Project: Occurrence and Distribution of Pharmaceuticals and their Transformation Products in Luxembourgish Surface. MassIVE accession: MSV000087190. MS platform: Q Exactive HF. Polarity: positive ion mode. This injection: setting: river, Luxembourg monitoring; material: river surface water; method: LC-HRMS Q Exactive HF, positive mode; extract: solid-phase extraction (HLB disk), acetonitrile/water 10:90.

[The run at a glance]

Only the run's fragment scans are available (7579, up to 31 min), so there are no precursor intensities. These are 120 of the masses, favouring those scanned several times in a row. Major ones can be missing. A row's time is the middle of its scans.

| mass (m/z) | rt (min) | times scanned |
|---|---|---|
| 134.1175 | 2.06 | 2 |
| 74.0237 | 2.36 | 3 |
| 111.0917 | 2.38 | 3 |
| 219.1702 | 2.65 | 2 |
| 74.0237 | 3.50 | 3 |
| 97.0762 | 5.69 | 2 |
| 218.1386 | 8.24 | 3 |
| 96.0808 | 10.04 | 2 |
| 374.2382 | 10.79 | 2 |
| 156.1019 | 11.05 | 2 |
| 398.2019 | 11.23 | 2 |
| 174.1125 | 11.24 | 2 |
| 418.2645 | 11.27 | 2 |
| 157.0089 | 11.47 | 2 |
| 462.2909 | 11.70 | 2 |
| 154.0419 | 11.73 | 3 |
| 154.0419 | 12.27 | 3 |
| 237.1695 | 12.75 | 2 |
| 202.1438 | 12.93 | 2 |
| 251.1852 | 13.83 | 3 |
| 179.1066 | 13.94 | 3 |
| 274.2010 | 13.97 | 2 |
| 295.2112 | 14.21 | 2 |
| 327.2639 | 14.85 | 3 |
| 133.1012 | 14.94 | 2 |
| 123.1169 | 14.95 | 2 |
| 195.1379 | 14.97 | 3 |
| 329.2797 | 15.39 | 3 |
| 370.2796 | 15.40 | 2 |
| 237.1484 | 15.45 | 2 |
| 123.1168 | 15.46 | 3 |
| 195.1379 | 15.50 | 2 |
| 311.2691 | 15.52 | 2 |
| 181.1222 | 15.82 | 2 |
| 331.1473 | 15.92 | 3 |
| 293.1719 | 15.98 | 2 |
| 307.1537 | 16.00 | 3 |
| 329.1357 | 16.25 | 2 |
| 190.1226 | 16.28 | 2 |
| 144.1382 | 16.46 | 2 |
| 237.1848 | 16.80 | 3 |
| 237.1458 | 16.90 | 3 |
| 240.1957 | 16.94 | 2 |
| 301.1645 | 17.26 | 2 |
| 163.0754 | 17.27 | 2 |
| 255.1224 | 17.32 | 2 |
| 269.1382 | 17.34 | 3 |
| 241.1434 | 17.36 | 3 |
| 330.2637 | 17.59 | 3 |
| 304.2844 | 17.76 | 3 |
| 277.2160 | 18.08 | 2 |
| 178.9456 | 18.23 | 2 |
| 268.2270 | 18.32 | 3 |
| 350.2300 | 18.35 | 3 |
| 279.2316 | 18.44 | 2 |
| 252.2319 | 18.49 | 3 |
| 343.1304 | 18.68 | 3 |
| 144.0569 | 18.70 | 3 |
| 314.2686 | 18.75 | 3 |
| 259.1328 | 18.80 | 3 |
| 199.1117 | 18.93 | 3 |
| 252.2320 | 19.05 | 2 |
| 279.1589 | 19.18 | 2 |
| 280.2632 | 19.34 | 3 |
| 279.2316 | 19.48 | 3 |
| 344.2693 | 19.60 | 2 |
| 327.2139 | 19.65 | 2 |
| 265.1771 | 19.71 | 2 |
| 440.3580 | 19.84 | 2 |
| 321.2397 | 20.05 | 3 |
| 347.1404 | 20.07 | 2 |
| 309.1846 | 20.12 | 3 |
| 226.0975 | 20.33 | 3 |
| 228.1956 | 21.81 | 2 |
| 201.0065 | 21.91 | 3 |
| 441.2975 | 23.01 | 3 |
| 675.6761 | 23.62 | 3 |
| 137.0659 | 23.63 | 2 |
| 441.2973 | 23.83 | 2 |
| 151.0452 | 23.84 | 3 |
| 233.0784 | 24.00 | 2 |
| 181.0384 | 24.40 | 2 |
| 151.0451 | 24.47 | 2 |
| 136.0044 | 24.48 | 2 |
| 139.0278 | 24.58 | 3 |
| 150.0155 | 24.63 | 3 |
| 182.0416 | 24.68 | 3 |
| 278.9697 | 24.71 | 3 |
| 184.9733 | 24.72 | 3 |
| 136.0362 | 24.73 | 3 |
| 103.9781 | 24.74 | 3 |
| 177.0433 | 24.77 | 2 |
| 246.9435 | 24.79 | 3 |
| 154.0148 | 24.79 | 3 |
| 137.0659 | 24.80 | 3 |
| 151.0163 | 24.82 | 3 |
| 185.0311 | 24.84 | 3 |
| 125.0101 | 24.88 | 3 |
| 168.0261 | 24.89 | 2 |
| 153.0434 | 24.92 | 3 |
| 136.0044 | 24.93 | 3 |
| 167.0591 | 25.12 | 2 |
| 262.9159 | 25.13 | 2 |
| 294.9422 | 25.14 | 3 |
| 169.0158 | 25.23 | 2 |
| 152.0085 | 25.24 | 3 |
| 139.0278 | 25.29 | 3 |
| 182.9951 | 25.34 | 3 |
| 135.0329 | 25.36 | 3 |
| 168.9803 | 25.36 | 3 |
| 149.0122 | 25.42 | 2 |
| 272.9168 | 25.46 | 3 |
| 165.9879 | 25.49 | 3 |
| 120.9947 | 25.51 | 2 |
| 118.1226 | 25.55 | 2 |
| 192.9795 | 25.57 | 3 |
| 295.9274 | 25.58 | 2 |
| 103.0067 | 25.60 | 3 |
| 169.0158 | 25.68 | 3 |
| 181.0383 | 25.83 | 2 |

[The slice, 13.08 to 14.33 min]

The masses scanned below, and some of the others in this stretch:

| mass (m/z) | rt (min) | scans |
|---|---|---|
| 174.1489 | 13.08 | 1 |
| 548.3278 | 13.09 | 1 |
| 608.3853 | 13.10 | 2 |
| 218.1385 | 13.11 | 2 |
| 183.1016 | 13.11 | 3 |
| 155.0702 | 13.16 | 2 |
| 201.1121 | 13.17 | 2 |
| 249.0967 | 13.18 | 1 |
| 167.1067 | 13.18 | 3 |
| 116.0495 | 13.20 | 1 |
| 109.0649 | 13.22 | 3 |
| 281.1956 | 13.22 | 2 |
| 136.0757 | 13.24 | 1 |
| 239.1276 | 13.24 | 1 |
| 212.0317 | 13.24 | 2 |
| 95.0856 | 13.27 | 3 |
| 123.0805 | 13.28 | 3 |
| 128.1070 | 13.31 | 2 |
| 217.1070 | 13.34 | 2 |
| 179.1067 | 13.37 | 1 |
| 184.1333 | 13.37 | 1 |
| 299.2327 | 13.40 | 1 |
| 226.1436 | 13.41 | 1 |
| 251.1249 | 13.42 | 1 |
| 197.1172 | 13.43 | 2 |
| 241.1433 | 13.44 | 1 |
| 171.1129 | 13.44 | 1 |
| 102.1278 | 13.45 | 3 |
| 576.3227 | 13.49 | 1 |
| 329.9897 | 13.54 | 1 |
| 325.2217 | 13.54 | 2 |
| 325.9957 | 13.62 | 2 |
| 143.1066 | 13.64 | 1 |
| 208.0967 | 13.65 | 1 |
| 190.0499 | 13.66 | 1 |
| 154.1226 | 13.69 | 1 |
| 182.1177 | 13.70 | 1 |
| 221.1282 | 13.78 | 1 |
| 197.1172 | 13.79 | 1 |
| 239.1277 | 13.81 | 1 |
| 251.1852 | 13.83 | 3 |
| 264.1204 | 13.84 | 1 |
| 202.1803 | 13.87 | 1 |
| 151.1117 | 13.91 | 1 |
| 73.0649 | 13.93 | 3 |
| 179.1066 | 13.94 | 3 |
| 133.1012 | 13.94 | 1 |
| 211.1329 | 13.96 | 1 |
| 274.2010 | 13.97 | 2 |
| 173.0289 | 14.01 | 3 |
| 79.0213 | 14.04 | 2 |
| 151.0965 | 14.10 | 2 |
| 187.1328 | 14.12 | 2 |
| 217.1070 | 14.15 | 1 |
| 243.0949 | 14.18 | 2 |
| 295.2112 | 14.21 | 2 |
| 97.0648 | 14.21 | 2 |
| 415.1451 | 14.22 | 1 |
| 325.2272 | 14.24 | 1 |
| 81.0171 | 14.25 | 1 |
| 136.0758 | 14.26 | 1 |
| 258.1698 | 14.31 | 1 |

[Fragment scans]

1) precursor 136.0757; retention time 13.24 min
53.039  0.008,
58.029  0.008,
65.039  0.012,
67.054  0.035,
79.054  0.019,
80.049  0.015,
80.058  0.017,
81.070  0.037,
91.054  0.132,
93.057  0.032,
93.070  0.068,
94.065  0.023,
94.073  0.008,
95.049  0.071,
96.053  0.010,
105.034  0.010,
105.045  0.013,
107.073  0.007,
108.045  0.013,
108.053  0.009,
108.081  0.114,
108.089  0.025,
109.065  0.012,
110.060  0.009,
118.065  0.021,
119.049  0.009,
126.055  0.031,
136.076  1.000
Composition C8H10NO+; not identified further. Estimated probability 1.00.
Peak formulas, by exact mass:
- 53.039 C4H5+ (loss of C4H5NO)
- 58.029 C2H4NO+ (loss of C6H6)
- 65.039 C5H5+ (loss of C3H5NO)
- 67.054 C5H7+ (loss of C3H3NO)
- 79.054 C6H7+ (loss of C2H3NO)
- 80.049 C5H6N+ (loss of C3H4O)
- 81.070 C6H9+ (loss of C2HNO)
- 91.054 C7H7+ (loss of CH3NO)
- 93.070 C7H9+ (loss of HNCO)
- 94.065 C6H8N+ (loss of C2H2O)
- 95.049 C6H7O+ (loss of C2H3N)
- 105.034 C7H5O+ (loss of CH5N)
- 108.045 C6H6NO+ (loss of C2H4)
- 108.081 C7H10N+ (loss of CO)
- 109.065 C7H9O+ (loss of HCN)
- 110.060 C6H8NO+ (loss of C2H2)
- 118.065 C8H8N+ (loss of H2O)
- 119.049 C8H7O+ (loss of NH3)
- 136.076 C8H10NO+ (precursor)

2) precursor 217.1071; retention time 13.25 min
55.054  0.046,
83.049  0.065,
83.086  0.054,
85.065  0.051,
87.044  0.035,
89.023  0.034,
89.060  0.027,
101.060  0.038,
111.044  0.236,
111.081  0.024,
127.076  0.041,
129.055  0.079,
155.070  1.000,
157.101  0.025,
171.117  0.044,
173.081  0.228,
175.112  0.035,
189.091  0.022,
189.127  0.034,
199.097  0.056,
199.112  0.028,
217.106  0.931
Composition C10H17O5+; not identified further. Estimated probability 0.99.
Peak formulas, by exact mass:
- 55.054 C4H7+
- 83.049 C5H7O+
- 83.086 C6H11+
- 85.065 C5H9O+
- 111.044 C6H7O2+
- 127.076 C7H11O2+ (loss of C3H6O3)
- 129.055 C6H9O3+ (loss of C4H8O2)
- 155.070 C8H11O3+ (loss of C2H6O2)
- 173.081 C8H13O4+ (loss of C2H4O)
- 199.097 C10H15O4+ (loss of H2O)
- 217.106 C10H17O5+ (precursor)

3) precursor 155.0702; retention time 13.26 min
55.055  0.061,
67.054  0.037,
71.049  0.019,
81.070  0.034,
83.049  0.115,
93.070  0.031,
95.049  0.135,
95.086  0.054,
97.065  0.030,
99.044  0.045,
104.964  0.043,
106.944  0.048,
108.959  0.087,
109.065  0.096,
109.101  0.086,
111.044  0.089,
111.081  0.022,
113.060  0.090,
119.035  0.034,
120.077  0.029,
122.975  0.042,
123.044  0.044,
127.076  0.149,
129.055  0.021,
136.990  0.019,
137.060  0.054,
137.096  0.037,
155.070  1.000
Composition C8H11O3+; not identified further. Possibly formed in the source. Estimated probability 0.99.
Peak formulas, by exact mass:
- 55.055 C4H7+
- 67.054 C5H7+ (loss of C3H4O3)
- 71.049 C4H7O+ (loss of C4H4O2)
- 81.070 C6H9+ (loss of C2H2O3)
- 83.049 C5H7O+ (loss of C3H4O2)
- 93.070 C7H9+ (loss of CH2O3)
- 95.049 C6H7O+ (loss of C2H4O2)
- 97.065 C6H9O+ (loss of C2H2O2)
- 99.044 C5H7O2+ (loss of C3H4O)
- 109.065 C7H9O+ (loss of CH2O2)
- 111.044 C6H7O2+ (loss of C2H4O)
- 111.081 C7H11O+ (loss of CO2)
- 113.060 C6H9O2+ (loss of C2H2O)
- 123.044 C7H7O2+ (loss of CH4O)
- 127.076 C7H11O2+ (loss of CO)
- 129.055 C6H9O3+ (loss of C2H2)
- 137.060 C8H9O2+ (loss of H2O)
- 155.070 C8H11O3+ (precursor)

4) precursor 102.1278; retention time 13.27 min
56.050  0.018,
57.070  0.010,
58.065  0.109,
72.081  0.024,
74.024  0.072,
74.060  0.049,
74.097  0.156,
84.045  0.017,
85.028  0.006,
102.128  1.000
Ion C6H16N+, likely [M+H]+ of C6H15N; structure open. Estimated probability 0.98. Class: Organonitrogen compounds.
Chance of each structure for C6H15N [M+H]+:
- 57% Triethylamine, CCN(CC)CC
- 4% hexylamine, CCCCCCN
- 39% other
Peak formulas, by exact mass:
- 57.070 C4H9+ (loss of C2H7N)
- 58.065 C3H8N+ (loss of C3H8)
- 72.081 C4H10N+ (loss of C2H6)
- 74.097 C4H12N+ (loss of C2H4)
- 102.128 C6H16N+ (precursor)

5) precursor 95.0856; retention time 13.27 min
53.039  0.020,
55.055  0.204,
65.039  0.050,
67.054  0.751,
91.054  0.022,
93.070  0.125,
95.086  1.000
Composition C7H11+; not identified further. Estimated probability 1.00.
Peak formulas, by exact mass:
- 55.055 C4H7+ (loss of C3H4)
- 65.039 C5H5+ (loss of C2H6)
- 67.054 C5H7+ (loss of C2H4)
- 95.086 C7H11+ (precursor)

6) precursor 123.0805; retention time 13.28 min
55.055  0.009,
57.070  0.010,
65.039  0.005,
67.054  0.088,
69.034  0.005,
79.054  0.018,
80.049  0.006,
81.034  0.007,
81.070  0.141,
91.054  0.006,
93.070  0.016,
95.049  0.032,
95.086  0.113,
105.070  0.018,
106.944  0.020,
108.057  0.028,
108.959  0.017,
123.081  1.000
Composition C8H11O+; not identified further. Estimated probability 1.00. Class: Phenols.
Peak formulas, by exact mass:
- 55.055 C4H7+ (loss of C4H4O)
- 57.070 C4H9+ (loss of C4H2O)
- 67.054 C5H7+ (loss of C3H4O)
- 79.054 C6H7+ (loss of C2H4O)
- 81.034 C5H5O+ (loss of C3H6)
- 81.070 C6H9+ (loss of C2H2O)
- 91.054 C7H7+ (loss of CH4O)
- 93.070 C7H9+ (loss of CH2O)
- 95.049 C6H7O+ (loss of C2H4)
- 95.086 C7H11+ (loss of CO)
- 105.070 C8H9+ (loss of H2O)
- 108.057 C7H8O+•
- 123.081 C8H11O+ (precursor)

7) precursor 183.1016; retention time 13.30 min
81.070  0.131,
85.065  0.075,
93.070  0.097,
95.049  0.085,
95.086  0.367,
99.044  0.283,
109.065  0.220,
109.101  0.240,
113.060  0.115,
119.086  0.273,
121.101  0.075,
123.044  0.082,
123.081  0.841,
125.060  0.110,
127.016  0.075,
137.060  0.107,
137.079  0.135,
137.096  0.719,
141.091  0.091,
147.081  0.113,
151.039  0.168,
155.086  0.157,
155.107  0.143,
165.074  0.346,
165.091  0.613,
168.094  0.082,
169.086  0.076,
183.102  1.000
Composition C10H15O3+; not identified further. Estimated probability 1.00.
Peak formulas, by exact mass:
- 81.070 C6H9+
- 85.065 C5H9O+ (loss of C5H6O2)
- 93.070 C7H9+ (loss of C3H6O3)
- 95.049 C6H7O+ (loss of C4H8O2)
- 95.086 C7H11+ (loss of C3H4O3)
- 99.044 C5H7O2+ (loss of C5H8O)
- 109.065 C7H9O+ (loss of C3H6O2)
- 109.101 C8H13+ (loss of C2H2O3)
- 113.060 C6H9O2+ (loss of C4H6O)
- 119.086 C9H11+ (loss of CH2O2 + H2O)
- 121.101 C9H13+ (loss of CH2O3)
- 123.044 C7H7O2+ (loss of C3H8O)
- 123.081 C8H11O+ (loss of C2H4O2)
- 125.060 C7H9O2+ (loss of C3H6O)
- 137.060 C8H9O2+ (loss of C2H6O)
- 137.096 C9H13O+ (loss of CH2O2)
- 141.091 C8H13O2+ (loss of C2H2O)
- 147.081 C10H11O+ (loss of 2 H2O)
- 155.107 C9H15O2+ (loss of CO)
- 165.091 C10H13O2+ (loss of H2O)
- 169.086 C9H13O3+ (loss of CH2)
- 183.102 C10H15O3+ (precursor)

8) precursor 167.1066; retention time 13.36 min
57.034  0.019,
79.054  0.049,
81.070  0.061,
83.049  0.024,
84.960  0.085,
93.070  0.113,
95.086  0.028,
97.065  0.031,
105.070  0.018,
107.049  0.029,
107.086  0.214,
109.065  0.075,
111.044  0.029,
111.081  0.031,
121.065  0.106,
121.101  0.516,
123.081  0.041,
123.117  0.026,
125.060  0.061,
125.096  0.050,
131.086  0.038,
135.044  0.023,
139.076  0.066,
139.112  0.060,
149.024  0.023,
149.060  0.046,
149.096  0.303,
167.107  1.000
Composition C10H15O2+; not identified further. Estimated probability 1.00.
Peak formulas, by exact mass:
- 79.054 C6H7+ (loss of C4H8O2)
- 81.070 C6H9+ (loss of C4H6O2)
- 83.049 C5H7O+ (loss of C5H8O)
- 93.070 C7H9+ (loss of C3H6O2)
- 95.086 C7H11+ (loss of C3H4O2)
- 97.065 C6H9O+ (loss of C4H6O)
- 107.049 C7H7O+ (loss of C3H8O)
- 107.086 C8H11+ (loss of C2H4O2)
- 109.065 C7H9O+ (loss of C3H6O)
- 111.044 C6H7O2+ (loss of C4H8)
- 111.081 C7H11O+ (loss of C3H4O)
- 121.065 C8H9O+ (loss of C2H6O)
- 121.101 C9H13+ (loss of CH2O2)
- 123.081 C8H11O+ (loss of C2H4O)
- 123.117 C9H15+ (loss of CO2)
- 125.060 C7H9O2+ (loss of C3H6)
- 125.096 C8H13O+ (loss of C2H2O)
- 131.086 C10H11+ (loss of 2 H2O)
- 139.076 C8H11O2+ (loss of C2H4)
- 139.112 C9H15O+ (loss of CO)
- 149.096 C10H13O+ (loss of H2O)
- 167.107 C10H15O2+ (precursor)

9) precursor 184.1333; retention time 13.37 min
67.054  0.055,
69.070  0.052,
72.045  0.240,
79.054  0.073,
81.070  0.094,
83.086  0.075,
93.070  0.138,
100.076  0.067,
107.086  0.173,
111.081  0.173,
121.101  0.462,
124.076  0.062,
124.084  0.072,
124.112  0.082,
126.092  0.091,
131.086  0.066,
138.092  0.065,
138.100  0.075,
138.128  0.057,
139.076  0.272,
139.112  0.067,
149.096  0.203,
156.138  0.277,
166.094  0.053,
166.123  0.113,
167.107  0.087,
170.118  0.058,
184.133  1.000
Composition C10H18NO2+; not identified further. Estimated probability 0.98.
Peak formulas, by exact mass:
- 67.054 C5H7+
- 69.070 C5H9+
- 72.045 C3H6NO+
- 79.054 C6H7+
- 81.070 C6H9+
- 83.086 C6H11+
- 93.070 C7H9+ (loss of C3H9NO2)
- 100.076 C5H10NO+ (loss of C5H8O)
- 107.086 C8H11+ (loss of C2H7NO2)
- 111.081 C7H11O+ (loss of C3H7NO)
- 121.101 C9H13+ (loss of CH5NO2)
- 124.076 C7H10NO+ (loss of C3H8O)
- 124.112 C8H14N+ (loss of C2H4O2)
- 126.092 C7H12NO+ (loss of C3H6O)
- 131.086 C10H11+ (loss of 2 H2O + NH3)
- 138.092 C8H12NO+ (loss of C2H6O)
- 138.128 C9H16N+ (loss of CH2O2)
- 139.076 C8H11O2+ (loss of C2H7N)
- 139.112 C9H15O+ (loss of CH3NO)
- 149.096 C10H13O+ (loss of H2O + NH3)
- 156.138 C9H18NO+ (loss of CO)
- 166.123 C10H16NO+ (loss of H2O)
- 167.107 C10H15O2+ (loss of NH3)
- 170.118 C9H16NO2+ (loss of CH2)
- 184.133 C10H18NO2+ (precursor)

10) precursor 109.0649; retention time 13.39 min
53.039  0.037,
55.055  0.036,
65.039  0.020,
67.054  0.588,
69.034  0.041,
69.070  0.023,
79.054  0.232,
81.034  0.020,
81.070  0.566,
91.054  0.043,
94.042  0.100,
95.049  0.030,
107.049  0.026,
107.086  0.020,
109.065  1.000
Composition C7H9O+; not identified further. Estimated probability 1.00.
Peak formulas, by exact mass:
- 53.039 C4H5+ (loss of C3H4O)
- 55.055 C4H7+ (loss of C3H2O)
- 67.054 C5H7+ (loss of C2H2O)
- 69.034 C4H5O+ (loss of C3H4)
- 79.054 C6H7+ (loss of CH2O)
- 81.070 C6H9+ (loss of CO)
- 91.054 C7H7+ (loss of H2O)
- 94.042 C6H6O+•
- 95.049 C6H7O+ (loss of CH2)
- 109.065 C7H9O+ (precursor)

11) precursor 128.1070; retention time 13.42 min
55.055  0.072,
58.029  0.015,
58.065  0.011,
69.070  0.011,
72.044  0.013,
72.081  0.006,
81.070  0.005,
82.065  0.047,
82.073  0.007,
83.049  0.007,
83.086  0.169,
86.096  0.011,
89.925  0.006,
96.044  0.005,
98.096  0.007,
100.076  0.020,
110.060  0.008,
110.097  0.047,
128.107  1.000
Composition C7H14NO+; not identified further. Estimated probability 1.00.
Peak formulas, by exact mass:
- 55.055 C4H7+ (loss of C3H7NO)
- 58.029 C2H4NO+ (loss of C5H10)
- 58.065 C3H8N+ (loss of C4H6O)
- 69.070 C5H9+ (loss of C2H5NO)
- 72.044 C3H6NO+ (loss of C4H8)
- 82.065 C5H8N+ (loss of C2H6O)
- 83.049 C5H7O+ (loss of C2H7N)
- 83.086 C6H11+ (loss of CH3NO)
- 86.096 C5H12N+ (loss of C2H2O)
- 98.096 C6H12N+ (loss of CH2O)
- 100.076 C5H10NO+ (loss of C2H4)
- 110.097 C7H12N+ (loss of H2O)
- 128.107 C7H14NO+ (precursor)

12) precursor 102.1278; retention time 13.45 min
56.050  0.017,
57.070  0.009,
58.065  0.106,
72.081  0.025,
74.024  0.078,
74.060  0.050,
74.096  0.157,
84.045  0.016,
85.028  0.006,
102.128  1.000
Ion C6H16N+, likely [M+H]+ of C6H15N; structure open. Estimated probability 0.98. Class: Organonitrogen compounds.
Chance of each structure for C6H15N [M+H]+:
- 57% Triethylamine, CCN(CC)CC
- 4% hexylamine, CCCCCCN
- 39% other
Peak formulas, by exact mass:
- 57.070 C4H9+ (loss of C2H7N)
- 58.065 C3H8N+ (loss of C3H8)
- 72.081 C4H10N+ (loss of C2H6)
- 74.096 C4H12N+ (loss of C2H4)
- 102.128 C6H16N+ (precursor)

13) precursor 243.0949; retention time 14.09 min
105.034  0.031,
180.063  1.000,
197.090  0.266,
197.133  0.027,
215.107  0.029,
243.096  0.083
Tentatively N(6)-trifluoroacetyl-lysine, NC(CCCCNC(=O)C(F)(F)F)C(=O)O (C8H13F3N2O3, [M+H]+). Estimated probability 0.63. Class: Carboxylic acids and derivatives.
Chance of each structure for C8H13F3N2O3 [M+H]+:
- 63% N(6)-trifluoroacetyl-lysine, NC(CCCCNC(=O)C(F)(F)F)C(=O)O
- 37% other
Peak formulas, by exact mass:
- 180.063 C7H9F3NO+ (loss of CH5NO2)
- 197.090 C7H12F3N2O+ (loss of CH2O2)
- 243.096 C8H14F3N2O3+ (precursor)

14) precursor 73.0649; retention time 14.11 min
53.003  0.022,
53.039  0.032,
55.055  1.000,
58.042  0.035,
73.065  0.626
Ion C4H9O+, likely [M+H]+ of C4H8O; structure open. Estimated probability 0.95. Class: Organooxygen compounds.
Chance of each structure for C4H8O [M+H]+:
- 47% Butanone, CCC(C)=O
- 11% 2-methylpropanal, CC(C)C=O
- 42% other
Peak formulas, by exact mass:
- 55.055 C4H7+ (loss of H2O)
- 73.065 C4H9O+ (precursor)

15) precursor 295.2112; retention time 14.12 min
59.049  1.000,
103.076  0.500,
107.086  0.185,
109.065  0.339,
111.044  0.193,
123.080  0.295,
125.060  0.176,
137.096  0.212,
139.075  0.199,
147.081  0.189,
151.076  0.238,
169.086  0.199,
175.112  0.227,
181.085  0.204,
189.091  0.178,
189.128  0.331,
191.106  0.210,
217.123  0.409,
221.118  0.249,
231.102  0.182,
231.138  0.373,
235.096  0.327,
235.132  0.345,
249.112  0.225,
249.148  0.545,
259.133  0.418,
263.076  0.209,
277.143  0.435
Composition C14H31O6+; not identified further. This scan alone may not settle the call.

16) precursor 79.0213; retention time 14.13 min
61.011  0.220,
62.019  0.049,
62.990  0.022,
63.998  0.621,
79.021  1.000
Best structure, with high confidence: Dimethyl sulfoxide, C[S+](C)[O-] (C2H6OS, [M+H]+). Estimated probability 0.90.
Chance of each structure for C2H6OS [M+H]+:
- 90% Dimethyl sulfoxide, C[S+](C)[O-]
- 10% other
Peak formulas, by exact mass:
- 61.011 C2H5S+ (loss of H2O)
- 79.021 C2H7OS+ (precursor)

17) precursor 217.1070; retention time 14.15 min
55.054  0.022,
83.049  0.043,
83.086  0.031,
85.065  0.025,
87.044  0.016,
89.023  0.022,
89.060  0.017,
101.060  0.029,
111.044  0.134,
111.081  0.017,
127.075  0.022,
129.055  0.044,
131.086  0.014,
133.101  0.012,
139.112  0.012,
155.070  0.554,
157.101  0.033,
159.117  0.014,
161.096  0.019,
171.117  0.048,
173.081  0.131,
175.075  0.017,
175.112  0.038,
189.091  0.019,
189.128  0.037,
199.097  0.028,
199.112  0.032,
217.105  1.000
Formula candidates: C10H17O5+, score 0.87; C9H14N4NaO+, score 0.13. If right, neutral C10H16O5, [M+H]+. Assuming C10H17O5+: assigned ions: 199.097 C10H15O4+, 173.081 C8H13O4+, 155.070 C8H11O3+, 129.055 C6H9O3+, 127.075 C7H11O2+, 111.044 C6H7O2+, 101.060 C5H9O2+, 85.065 C5H9O+, 83.086 C6H11+, 83.049 C5H7O+. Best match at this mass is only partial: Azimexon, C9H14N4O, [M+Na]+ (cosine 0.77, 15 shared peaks).

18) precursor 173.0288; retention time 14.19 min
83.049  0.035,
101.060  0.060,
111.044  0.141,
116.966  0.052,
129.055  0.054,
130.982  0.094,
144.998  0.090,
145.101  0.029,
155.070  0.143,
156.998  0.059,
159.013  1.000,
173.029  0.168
Fragments with one fitting formula: 111.044 C6H7O2+, 101.060 C5H9O2+.

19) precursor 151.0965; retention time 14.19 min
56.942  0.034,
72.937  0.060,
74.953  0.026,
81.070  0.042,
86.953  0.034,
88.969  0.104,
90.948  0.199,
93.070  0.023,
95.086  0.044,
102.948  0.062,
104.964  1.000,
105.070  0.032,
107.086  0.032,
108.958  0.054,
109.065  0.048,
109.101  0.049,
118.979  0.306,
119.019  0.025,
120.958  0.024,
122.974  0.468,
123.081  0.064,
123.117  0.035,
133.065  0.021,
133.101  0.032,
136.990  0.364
Ion C6H15O4+, likely [M+H]+ of C6H14O4; structure open. Much of the strong signal is not assigned to this ion.

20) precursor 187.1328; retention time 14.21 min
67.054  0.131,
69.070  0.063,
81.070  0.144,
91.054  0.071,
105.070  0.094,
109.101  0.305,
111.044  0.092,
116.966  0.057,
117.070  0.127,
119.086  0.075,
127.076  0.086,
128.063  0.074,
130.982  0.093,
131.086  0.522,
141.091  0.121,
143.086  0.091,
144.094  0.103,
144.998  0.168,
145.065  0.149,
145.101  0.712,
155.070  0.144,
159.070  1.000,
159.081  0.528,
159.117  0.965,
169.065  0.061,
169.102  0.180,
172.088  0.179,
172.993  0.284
Tentative composition C10H19O3+. Another ion of the same compound would help confirm this.

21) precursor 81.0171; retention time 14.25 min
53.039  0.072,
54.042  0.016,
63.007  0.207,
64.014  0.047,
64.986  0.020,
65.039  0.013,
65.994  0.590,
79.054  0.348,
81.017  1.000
Losses from the precursor: H2O to 63.007.

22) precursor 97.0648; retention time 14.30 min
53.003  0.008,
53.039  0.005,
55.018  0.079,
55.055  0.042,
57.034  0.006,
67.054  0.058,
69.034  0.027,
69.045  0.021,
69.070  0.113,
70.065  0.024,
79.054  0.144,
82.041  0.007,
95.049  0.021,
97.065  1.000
Losses from the precursor: H2O to 79.054, CO to 69.070, CH2O to 67.054, C3H6 to 55.018. Fragments with one fitting formula: 95.049 C6H7O+, 79.054 C6H7+, 69.070 C5H9+, 69.045 C3H5N2+, 69.034 C4H5O+, 67.054 C5H7+, 55.055 C4H7+, 55.018 C3H3O+.

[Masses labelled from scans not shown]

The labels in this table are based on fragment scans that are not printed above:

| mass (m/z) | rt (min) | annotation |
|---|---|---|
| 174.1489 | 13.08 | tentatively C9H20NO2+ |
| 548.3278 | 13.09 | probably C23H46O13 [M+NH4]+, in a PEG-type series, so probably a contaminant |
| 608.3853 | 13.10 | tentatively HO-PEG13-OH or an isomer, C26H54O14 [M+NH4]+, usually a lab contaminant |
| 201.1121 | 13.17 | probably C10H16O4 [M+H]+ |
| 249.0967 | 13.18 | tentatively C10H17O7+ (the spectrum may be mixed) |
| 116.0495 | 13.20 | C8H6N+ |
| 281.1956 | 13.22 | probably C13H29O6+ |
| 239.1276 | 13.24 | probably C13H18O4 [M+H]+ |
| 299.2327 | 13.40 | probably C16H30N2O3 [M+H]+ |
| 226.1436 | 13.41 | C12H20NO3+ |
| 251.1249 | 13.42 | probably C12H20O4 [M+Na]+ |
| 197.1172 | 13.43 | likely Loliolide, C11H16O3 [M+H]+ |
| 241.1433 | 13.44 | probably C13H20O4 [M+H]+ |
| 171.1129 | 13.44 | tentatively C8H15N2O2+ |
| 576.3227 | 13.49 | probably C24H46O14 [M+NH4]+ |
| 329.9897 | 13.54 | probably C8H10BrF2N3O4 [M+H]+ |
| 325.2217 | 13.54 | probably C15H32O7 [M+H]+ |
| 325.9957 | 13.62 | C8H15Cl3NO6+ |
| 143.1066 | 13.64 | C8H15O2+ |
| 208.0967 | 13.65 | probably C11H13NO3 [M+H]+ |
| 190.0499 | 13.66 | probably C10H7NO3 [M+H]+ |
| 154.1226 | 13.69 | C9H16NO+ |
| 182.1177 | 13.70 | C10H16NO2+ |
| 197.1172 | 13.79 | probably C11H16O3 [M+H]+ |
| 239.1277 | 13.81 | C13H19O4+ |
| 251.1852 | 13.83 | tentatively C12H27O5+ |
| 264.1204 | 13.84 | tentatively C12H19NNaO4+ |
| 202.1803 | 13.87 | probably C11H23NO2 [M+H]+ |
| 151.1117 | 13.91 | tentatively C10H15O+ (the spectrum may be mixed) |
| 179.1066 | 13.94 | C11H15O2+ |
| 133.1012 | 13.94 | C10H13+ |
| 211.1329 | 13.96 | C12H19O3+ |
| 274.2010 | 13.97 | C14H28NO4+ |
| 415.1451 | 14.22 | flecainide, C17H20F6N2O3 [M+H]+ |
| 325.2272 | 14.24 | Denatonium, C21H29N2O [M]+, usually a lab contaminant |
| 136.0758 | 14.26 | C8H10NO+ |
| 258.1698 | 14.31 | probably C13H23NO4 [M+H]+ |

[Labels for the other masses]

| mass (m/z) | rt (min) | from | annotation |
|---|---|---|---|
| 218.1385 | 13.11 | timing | probably [M+NH4]+ of the molecule that gives 201.1121 (C10H16O4) |
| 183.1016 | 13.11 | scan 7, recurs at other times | C10H15O3+ (perhaps background, or a peak's tail) |
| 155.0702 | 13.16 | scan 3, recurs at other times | C8H11O3+ (perhaps background, or a peak's tail) |
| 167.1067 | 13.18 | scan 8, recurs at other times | C10H15O2+ (perhaps background, or a peak's tail) |
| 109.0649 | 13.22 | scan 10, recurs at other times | C7H9O+ (perhaps background, or a peak's tail) |
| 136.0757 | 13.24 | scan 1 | C8H10NO+ |
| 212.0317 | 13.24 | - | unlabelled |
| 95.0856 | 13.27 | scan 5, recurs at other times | C7H11+ (perhaps background, or a peak's tail) |
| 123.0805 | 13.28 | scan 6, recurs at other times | C8H11O+ (perhaps background, or a peak's tail) |
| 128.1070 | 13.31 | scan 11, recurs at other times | C7H14NO+ (perhaps background, or a peak's tail) |
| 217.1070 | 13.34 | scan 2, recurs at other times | C10H17O5+ (perhaps background, or a peak's tail) |
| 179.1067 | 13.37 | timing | probably [M+H-H2O]+ of the molecule that gives 197.1172 (likely Loliolide) |
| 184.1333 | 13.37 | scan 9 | C10H18NO2+ |
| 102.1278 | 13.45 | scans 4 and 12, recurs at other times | probably C6H15N [M+H]+ (perhaps background, or a peak's tail) |
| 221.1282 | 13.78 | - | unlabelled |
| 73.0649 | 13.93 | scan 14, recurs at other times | probably C4H8O [M+H]+ (perhaps background, or a peak's tail) |
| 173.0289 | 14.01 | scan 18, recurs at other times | unlabelled (perhaps background, or a peak's tail) |
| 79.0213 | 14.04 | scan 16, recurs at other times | Dimethyl sulfoxide, C2H6OS [M+H]+, usually a lab contaminant (perhaps background, or a peak's tail) |
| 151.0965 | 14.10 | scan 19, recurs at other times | probably C6H14O4 [M+H]+ (the spectrum may be mixed) (perhaps background, or a peak's tail) |
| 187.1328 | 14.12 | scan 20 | tentatively C10H19O3+ |
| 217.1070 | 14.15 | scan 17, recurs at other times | unlabelled (perhaps background, or a peak's tail) |
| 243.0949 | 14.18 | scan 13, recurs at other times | tentatively N(6)-trifluoroacetyl-lysine, C8H13F3N2O3 [M+H]+ (perhaps background, or a peak's tail) |
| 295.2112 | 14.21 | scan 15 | probably C14H31O6+ |
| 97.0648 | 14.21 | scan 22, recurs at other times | unlabelled (perhaps background, or a peak's tail) |
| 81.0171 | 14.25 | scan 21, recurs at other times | unlabelled (perhaps background, or a peak's tail) |

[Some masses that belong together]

- At 13.17 min, 2 masses probably come from one molecule, C10H16O4: 201.1121 [M+H]+ and 218.1385 [M+NH4]+.
- At 13.43 min, 2 masses probably come from one molecule, likely Loliolide (C11H16O3): 197.1172 [M+H]+ and 179.1067 [M+H-H2O]+.